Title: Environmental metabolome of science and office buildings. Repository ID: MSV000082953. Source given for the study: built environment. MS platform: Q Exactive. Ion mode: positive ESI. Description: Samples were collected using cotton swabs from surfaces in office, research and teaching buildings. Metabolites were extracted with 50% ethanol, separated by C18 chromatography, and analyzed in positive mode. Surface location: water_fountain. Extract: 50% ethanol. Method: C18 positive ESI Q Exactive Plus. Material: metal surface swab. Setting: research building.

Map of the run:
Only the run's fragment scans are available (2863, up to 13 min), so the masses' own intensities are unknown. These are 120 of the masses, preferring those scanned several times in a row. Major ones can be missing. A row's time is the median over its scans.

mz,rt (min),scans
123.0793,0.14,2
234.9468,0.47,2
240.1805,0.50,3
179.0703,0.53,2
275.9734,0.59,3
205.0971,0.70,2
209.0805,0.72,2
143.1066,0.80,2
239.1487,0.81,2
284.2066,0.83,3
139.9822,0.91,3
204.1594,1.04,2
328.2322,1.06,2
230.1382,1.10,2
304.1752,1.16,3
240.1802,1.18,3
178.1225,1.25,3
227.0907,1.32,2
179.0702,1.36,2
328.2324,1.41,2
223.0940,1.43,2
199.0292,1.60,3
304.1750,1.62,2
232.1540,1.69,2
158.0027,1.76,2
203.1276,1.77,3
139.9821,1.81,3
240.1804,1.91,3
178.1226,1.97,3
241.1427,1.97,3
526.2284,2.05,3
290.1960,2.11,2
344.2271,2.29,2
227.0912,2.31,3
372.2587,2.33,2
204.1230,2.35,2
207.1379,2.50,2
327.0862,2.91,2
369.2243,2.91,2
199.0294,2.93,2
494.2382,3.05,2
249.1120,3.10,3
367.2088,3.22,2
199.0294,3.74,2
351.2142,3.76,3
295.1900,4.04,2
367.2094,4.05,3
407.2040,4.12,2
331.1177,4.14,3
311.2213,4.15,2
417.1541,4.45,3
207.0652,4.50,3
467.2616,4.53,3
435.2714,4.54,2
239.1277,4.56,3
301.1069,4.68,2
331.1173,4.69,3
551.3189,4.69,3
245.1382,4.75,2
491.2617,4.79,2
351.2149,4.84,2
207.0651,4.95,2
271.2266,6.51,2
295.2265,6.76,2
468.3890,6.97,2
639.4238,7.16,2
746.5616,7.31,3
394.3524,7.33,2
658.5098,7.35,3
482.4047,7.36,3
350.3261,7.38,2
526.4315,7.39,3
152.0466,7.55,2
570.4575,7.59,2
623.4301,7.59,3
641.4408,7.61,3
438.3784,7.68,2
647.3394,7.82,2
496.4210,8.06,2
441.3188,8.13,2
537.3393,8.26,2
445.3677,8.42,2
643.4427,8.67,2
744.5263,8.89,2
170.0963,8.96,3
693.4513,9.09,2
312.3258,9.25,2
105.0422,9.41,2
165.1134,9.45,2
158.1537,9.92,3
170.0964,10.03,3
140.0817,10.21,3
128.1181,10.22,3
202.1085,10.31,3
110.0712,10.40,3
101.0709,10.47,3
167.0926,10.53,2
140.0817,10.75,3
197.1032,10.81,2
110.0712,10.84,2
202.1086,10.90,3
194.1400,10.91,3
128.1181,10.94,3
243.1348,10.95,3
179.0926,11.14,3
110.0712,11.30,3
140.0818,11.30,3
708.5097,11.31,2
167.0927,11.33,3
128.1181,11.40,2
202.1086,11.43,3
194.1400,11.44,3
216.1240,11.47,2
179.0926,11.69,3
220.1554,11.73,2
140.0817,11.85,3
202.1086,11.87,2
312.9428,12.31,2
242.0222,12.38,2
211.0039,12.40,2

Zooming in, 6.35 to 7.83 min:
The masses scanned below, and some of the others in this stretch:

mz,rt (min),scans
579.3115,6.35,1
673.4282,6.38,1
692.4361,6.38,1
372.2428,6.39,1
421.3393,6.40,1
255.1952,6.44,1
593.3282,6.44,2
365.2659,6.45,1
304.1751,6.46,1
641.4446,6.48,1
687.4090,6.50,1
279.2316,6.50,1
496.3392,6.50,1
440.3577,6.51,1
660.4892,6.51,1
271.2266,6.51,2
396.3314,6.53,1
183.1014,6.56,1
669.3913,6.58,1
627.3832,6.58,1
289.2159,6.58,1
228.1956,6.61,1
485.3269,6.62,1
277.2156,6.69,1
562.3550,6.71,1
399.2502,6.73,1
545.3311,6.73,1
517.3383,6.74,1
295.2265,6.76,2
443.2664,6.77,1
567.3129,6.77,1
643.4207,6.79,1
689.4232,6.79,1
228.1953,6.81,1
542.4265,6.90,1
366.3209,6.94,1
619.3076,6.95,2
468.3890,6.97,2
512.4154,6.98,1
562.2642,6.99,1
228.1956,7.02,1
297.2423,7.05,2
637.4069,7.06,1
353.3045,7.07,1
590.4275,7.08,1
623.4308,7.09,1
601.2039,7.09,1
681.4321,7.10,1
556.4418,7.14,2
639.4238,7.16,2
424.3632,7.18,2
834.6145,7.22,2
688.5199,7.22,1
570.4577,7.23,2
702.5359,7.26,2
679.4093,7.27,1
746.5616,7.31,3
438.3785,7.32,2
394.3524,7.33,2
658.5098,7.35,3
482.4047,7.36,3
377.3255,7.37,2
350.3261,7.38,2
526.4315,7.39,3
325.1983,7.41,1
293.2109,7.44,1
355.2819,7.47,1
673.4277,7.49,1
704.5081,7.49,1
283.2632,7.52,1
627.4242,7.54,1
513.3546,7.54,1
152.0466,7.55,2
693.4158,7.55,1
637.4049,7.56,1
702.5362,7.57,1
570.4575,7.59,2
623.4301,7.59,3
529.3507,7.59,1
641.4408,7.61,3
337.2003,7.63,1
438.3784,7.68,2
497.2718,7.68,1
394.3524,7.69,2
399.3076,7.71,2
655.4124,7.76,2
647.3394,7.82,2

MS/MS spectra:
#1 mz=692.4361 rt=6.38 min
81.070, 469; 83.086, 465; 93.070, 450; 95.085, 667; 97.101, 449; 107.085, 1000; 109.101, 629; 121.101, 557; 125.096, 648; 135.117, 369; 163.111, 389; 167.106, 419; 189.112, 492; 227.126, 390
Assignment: By mass alone: 109.101 C8H13+, 107.085 C8H11+, 95.085 C7H11+, 83.086 C6H11+, 81.070 C6H9+. Ranked ion formulas (unconfirmed): C38H62NO10+ 0.73.

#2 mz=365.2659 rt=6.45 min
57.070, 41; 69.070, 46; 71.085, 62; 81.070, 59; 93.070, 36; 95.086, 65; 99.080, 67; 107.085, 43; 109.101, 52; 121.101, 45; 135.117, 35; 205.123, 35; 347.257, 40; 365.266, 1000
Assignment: By mass alone: 109.101 C8H13+, 99.080 C6H11O+, 95.086 C7H11+, 81.070 C6H9+, 71.085 C5H11+. Ranked ion formulas (unconfirmed): C20H38NaO4+ 0.15.

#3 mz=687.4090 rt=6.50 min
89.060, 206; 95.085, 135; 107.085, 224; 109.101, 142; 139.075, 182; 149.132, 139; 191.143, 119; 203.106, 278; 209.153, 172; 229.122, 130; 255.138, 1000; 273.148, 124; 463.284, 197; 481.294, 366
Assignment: By mass alone: 149.132 C11H17+, 109.101 C8H13+, 107.085 C8H11+, 95.085 C7H11+, 89.060 C4H9O2+. Possible markers: 89.060 (polyethylene glycol unit). Ranked ion formulas (unconfirmed): C39H59O10+ 0.72. Top candidate: [M+H]+ of C39H58O10.

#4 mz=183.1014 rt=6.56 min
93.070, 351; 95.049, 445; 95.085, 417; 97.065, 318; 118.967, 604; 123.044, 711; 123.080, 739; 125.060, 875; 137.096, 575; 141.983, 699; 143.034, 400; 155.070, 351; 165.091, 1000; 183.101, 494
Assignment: Ion formula C10H15O3+; adduct and structure open. May be an in-source fragment.

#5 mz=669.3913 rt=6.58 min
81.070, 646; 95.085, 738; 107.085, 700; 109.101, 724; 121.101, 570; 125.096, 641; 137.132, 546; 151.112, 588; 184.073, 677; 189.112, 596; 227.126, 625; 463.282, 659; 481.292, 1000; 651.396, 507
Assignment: By mass alone: 151.112 C10H15O+, 109.101 C8H13+, 107.085 C8H11+, 95.085 C7H11+, 81.070 C6H9+.

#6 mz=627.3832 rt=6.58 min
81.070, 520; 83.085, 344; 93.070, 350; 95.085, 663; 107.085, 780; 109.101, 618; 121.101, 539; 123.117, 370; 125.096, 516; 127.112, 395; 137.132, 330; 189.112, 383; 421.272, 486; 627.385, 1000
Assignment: By mass alone: 127.112 C8H15O+, 109.101 C8H13+, 107.085 C8H11+, 95.085 C7H11+, 81.070 C6H9+. Ranked ion formulas (unconfirmed): C32H55N2O10+ 0.09.

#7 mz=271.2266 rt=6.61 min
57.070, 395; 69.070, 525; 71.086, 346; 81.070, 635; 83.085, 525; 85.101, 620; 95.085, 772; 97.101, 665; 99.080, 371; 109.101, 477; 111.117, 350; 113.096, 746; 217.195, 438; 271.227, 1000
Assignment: Level 3: related to FA 18:2;O, with -C2H2 (-26.0157 Da). Likely C16H30O3, observed as [M+H]+. Probably C2H2 fewer; the site is not known. The link is tentative.

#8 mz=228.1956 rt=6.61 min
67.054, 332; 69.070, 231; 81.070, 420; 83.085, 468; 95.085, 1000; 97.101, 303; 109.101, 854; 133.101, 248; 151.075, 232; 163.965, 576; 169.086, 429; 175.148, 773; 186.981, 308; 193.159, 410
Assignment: Ion formula C13H26NO2+; adduct and structure open.

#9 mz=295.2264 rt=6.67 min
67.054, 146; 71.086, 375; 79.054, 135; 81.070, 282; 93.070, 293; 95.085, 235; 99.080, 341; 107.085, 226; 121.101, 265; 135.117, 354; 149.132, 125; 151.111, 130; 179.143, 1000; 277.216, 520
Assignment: Likely formula C18H30O3 ([M+H]+, ion C18H31O3+).

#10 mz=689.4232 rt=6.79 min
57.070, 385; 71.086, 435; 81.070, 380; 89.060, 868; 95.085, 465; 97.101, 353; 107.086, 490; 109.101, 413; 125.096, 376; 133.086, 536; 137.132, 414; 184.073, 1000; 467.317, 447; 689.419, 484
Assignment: By mass alone: 133.086 C6H13O3+, 107.086 C8H11+, 95.085 C7H11+, 89.060 C4H9O2+, 71.086 C5H11+. Possible markers: 133.086 (polyethylene glycol unit), 89.060 (polyethylene glycol unit).

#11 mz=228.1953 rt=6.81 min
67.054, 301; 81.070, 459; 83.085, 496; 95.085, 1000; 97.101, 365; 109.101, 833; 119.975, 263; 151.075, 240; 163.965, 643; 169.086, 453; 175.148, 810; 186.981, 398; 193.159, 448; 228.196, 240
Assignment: Ion formula C13H26NO2+; adduct and structure open.

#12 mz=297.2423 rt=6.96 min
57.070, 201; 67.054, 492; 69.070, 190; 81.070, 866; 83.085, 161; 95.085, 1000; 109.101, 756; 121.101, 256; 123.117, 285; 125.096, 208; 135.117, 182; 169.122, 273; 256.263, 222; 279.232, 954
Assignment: Ion formula C18H33O3+; adduct and structure open.

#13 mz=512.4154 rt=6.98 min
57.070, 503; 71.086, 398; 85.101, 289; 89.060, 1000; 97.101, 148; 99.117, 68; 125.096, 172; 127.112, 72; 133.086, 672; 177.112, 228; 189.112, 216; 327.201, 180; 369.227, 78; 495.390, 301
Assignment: Ion formula C26H58NO8+; adduct and structure open. Class: Organooxygen compounds.

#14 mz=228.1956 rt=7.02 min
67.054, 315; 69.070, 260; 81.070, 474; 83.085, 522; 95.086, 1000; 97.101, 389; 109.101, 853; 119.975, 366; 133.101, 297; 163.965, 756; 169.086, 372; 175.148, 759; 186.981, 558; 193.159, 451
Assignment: Ion formula C13H26NO2+; adduct and structure open.

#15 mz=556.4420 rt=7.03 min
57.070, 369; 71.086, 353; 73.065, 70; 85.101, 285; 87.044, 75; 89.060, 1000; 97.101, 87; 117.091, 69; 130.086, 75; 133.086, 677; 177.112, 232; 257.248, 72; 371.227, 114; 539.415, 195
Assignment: Ion formula C28H62NO9+; adduct and structure open. Class: Organooxygen compounds.

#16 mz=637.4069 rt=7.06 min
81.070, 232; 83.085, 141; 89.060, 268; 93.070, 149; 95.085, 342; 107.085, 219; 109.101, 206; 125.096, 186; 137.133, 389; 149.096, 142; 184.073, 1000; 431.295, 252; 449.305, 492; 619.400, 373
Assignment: By mass alone: 137.133 C10H17+, 107.085 C8H11+, 95.085 C7H11+, 89.060 C4H9O2+, 81.070 C6H9+. Possible markers: 89.060 (polyethylene glycol unit).

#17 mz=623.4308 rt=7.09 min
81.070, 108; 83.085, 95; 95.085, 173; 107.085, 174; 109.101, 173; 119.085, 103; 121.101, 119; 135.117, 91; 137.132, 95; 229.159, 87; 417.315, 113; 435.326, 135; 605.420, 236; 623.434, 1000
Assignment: Formula only (level 4): ion C39H59O6+; adduct uncertain.

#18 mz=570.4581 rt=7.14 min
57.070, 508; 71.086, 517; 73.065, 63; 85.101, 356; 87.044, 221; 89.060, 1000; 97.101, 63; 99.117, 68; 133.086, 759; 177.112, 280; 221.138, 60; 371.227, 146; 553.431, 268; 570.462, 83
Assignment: Ion formula C29H64NO9+; adduct and structure open. Class: Organooxygen compounds.

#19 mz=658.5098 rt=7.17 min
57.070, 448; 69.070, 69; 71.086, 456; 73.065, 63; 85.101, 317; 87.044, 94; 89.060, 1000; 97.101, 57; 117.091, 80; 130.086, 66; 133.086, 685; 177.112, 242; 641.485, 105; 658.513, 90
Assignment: Ion formula C33H72NO11+; adduct and structure open. Class: Organooxygen compounds.

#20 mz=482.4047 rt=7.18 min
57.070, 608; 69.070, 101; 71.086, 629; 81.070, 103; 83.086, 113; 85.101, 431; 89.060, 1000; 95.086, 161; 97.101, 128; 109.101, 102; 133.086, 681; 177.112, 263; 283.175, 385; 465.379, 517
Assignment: Likely formula C25H52O7 ([M+NH4]+, ion C25H56NO7+). Class: Organooxygen compounds.

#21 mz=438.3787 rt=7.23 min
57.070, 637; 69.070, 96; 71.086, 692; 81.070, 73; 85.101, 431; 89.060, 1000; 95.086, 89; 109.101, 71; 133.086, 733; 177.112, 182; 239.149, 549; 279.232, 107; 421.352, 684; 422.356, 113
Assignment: Likely formula C23H48O6 ([M+NH4]+, ion C23H52NO6+). Class: Organooxygen compounds.

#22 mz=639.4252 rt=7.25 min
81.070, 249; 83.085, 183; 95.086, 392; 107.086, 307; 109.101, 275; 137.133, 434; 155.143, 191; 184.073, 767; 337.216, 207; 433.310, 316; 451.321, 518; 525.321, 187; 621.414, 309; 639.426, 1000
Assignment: C39H59O7+ fits the precursor's mass; [M+H]+ of C39H58O7. Structure not assigned.

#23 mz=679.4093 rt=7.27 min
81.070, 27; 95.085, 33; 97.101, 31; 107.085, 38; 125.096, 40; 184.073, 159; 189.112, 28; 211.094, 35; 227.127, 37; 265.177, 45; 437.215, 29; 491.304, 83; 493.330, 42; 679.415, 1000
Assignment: By mass alone: 107.085 C8H11+, 97.101 C7H13+, 95.085 C7H11+, 81.070 C6H9+.

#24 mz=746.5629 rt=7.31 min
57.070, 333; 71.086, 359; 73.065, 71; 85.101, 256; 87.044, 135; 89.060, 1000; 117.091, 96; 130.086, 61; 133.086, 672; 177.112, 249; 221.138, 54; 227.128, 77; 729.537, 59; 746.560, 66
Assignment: Likely formula C37H76O13 ([M+NH4]+, ion C37H80NO13+). Class: Organooxygen compounds.

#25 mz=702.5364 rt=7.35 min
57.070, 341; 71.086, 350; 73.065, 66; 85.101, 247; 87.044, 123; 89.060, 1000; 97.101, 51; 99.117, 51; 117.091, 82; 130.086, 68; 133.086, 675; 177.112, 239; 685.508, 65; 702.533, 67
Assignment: Likely formula C35H72O12 ([M+NH4]+, ion C35H76NO12+). Class: Organooxygen compounds.

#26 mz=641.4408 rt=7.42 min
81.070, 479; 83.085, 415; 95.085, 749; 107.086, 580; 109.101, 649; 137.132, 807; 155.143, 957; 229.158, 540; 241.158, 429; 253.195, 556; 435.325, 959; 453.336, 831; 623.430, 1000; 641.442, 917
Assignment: Ion formula C39H61O7+; adduct and structure open. This ion alone may not settle the call.

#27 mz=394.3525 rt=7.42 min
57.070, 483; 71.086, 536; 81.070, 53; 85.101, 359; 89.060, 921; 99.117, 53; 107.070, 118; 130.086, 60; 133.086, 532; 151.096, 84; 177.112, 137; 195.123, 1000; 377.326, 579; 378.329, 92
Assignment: Likely formula C21H44O5 ([M+NH4]+, ion C21H48NO5+). Class: Organooxygen compounds.

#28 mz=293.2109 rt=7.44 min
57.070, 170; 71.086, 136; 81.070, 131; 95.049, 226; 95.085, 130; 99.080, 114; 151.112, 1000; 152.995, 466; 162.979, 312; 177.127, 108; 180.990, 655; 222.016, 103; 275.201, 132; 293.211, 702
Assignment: Ion formula C18H29O3+; adduct and structure open.

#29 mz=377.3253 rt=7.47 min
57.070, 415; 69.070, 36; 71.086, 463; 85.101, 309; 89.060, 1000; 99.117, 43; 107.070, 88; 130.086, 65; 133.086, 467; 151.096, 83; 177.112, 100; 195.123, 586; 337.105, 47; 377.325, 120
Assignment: Comes out with scan 27, and the two masses fit one molecule, C21H44O5, as [M+NH4]+ there and [M+H]+ here. Tentatively 2-[2-[2-(2-tridecoxyethoxy)ethoxy]ethoxy]ethanol, CCCCCCCCCCCCCOCCOCCOCCOCCO or a related isomer (C21H44O5, [M+H]+). Class: Organooxygen compounds.

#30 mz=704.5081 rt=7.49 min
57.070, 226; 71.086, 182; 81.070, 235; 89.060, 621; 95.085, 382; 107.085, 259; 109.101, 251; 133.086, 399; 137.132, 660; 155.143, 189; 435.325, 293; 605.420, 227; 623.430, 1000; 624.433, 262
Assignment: By mass alone: 137.132 C10H17+, 133.086 C6H13O3+, 107.085 C8H11+, 95.085 C7H11+, 89.060 C4H9O2+. Possible markers: 133.086 (polyethylene glycol unit), 89.060 (polyethylene glycol unit).

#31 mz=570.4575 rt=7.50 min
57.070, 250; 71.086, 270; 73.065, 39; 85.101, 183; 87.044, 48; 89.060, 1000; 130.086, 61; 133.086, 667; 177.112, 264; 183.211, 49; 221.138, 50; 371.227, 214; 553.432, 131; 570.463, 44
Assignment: Ion formula C29H64NO9+; adduct and structure open. Class: Organooxygen compounds.

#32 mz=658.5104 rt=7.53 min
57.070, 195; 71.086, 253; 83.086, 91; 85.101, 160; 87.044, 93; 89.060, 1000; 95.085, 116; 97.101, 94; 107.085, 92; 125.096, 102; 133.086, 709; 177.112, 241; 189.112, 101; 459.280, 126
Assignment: Ion formula C33H72NO11+; adduct and structure open.

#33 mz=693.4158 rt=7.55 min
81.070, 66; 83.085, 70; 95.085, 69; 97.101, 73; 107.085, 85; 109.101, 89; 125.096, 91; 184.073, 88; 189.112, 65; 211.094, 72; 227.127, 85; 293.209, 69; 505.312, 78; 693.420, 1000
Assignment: By mass alone: 109.101 C8H13+, 107.085 C8H11+, 97.101 C7H13+, 95.085 C7H11+, 83.085 C6H11+. Ranked ion formulas (unconfirmed): C36H62NaO11+ 0.13.

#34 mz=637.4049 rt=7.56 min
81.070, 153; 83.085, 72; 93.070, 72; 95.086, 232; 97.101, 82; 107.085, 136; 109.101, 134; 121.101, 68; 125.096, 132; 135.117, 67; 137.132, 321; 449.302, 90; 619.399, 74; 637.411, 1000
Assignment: By mass alone: 137.132 C10H17+, 109.101 C8H13+, 107.085 C8H11+, 95.086 C7H11+, 81.070 C6H9+. Ranked ion formulas (unconfirmed): C34H57N2O9+ 0.31.

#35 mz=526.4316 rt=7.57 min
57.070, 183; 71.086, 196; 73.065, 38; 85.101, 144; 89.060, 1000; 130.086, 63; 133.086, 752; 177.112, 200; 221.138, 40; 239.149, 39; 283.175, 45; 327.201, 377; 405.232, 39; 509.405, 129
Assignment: Likely formula C27H56O8 ([M+NH4]+, ion C27H60NO8+).
Ranked candidates for C27H56O8 [M+NH4]+:
  CCCCCCCCCCCCCOCCOCCOCCOCCOCCOCCOCCO: 0.19
  CCCCCCCCCCCC(C)OCCOCCOCCOCCOCCOCCOCCO (in silico): 0.10
  something else: 0.71

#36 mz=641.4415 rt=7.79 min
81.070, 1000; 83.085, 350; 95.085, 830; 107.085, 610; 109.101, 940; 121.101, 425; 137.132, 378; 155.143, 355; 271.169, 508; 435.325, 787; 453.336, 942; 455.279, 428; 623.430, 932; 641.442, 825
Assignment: Tentative composition C39H61O7+.

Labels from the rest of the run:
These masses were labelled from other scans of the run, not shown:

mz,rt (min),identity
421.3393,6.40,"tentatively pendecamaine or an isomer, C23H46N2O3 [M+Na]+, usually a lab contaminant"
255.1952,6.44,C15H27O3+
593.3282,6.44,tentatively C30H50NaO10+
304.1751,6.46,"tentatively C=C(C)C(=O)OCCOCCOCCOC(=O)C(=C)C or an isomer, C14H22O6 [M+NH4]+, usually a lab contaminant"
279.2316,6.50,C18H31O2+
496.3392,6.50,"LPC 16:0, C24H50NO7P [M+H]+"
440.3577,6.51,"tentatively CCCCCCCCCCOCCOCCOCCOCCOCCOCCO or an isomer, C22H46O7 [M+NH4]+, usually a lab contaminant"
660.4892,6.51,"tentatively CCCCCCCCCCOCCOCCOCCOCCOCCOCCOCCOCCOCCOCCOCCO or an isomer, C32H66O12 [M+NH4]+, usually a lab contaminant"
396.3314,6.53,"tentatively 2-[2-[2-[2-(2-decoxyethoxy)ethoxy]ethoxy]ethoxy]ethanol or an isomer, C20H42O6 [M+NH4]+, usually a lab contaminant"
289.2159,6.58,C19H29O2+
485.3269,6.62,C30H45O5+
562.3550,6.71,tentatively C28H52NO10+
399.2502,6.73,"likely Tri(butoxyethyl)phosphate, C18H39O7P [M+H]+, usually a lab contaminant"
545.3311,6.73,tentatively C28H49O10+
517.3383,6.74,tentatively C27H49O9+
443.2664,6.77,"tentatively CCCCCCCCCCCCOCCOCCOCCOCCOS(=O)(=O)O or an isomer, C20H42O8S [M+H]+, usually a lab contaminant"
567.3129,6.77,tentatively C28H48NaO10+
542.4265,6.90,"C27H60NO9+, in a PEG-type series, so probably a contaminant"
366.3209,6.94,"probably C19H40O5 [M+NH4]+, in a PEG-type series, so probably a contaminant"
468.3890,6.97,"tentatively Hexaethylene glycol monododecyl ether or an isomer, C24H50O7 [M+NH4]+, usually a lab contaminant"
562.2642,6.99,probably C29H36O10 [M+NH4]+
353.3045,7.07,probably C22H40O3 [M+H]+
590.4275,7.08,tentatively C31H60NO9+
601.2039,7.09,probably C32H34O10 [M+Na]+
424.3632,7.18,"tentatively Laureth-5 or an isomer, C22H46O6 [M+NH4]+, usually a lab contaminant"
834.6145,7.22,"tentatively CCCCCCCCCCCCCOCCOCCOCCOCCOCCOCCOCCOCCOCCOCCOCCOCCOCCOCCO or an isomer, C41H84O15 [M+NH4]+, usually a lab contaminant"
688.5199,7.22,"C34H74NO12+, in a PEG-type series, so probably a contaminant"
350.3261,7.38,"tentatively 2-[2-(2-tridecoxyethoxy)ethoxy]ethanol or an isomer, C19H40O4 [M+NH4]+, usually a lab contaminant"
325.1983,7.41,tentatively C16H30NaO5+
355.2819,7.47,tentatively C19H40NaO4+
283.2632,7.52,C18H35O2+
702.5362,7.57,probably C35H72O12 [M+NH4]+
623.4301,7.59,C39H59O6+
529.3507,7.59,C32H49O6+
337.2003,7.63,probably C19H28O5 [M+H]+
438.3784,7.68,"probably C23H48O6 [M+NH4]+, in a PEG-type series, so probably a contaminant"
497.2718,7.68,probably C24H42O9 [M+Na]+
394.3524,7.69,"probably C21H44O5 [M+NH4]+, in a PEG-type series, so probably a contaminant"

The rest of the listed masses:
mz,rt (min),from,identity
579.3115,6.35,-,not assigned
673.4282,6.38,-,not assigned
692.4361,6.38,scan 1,not assigned
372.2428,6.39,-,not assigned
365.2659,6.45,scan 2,not assigned
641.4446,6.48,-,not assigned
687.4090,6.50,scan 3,not assigned
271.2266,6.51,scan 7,probably C16H30O3 [M+H]+
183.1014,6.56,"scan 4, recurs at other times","C10H15O3+ (perhaps background, or a peak's tail)"
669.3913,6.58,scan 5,not assigned
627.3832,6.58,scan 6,not assigned
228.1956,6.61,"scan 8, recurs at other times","C13H26NO2+ (perhaps background, or a peak's tail)"
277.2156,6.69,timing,probably [M+H-H2O]+ of the molecule that gives 295.2265 (C18H30O3)
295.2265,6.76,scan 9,probably C18H30O3 [M+H]+
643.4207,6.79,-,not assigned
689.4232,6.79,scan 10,not assigned
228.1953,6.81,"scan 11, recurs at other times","C13H26NO2+ (perhaps background, or a peak's tail)"
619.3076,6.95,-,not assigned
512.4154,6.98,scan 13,"C26H58NO8+, in a PEG-type series, so probably a contaminant"
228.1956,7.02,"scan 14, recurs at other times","C13H26NO2+ (perhaps background, or a peak's tail)"
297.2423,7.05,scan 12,C18H33O3+
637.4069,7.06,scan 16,not assigned
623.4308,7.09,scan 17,C39H59O6+
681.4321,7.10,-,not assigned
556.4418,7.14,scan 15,"C28H62NO9+, in a PEG-type series, so probably a contaminant"
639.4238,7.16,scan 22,probably C39H58O7 [M+H]+
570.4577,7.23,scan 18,"C29H64NO9+, in a PEG-type series, so probably a contaminant"
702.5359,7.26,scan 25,probably C35H72O12 [M+NH4]+
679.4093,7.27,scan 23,not assigned
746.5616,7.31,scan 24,probably C37H76O13 [M+NH4]+
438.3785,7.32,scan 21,"probably C23H48O6 [M+NH4]+, in a PEG-type series, so probably a contaminant"
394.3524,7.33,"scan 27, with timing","probably [M+NH4]+ of the molecule that gives 377.3255 (C21H44O5), usually a lab contaminant"
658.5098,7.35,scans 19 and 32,C33H72NO11+
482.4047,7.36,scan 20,"probably C25H52O7 [M+NH4]+, in a PEG-type series, so probably a contaminant"
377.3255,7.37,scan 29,"tentatively 2-[2-[2-(2-tridecoxyethoxy)ethoxy]ethoxy]ethanol or an isomer, C21H44O5 [M+H]+, usually a lab contaminant"
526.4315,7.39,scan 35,"probably C27H56O8 [M+NH4]+, in a PEG-type series, so probably a contaminant"
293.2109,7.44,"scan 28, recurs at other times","C18H29O3+ (perhaps background, or a peak's tail)"
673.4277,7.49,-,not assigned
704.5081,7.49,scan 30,not assigned
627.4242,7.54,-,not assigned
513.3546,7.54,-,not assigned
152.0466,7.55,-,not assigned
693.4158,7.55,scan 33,not assigned
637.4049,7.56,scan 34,not assigned
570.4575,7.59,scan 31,"C29H64NO9+, in a PEG-type series, so probably a contaminant"
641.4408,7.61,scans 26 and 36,probably C39H61O7+
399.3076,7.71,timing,"probably [M+Na]+ of the molecule that gives 394.3524 (C21H44O5), in a PEG-type series, so probably a contaminant"
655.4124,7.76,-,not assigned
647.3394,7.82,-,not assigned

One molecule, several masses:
- At 6.76 min, 2 masses probably come from one molecule, C18H30O3: 295.2265 [M+H]+ and 277.2156 [M+H-H2O]+.
- At 7.37 min, 2 masses probably come from one molecule, tentatively 2-[2-[2-(2-tridecoxyethoxy)ethoxy]ethoxy]ethanol or an isomer (C21H44O5), usually a lab contaminant: 377.3255 [M+H]+ and 394.3524 [M+NH4]+.
- At 7.69 min, 2 masses probably come from one molecule, C21H44O5, in a PEG-type series, so probably a contaminant: 394.3524 [M+NH4]+ and 399.3076 [M+Na]+.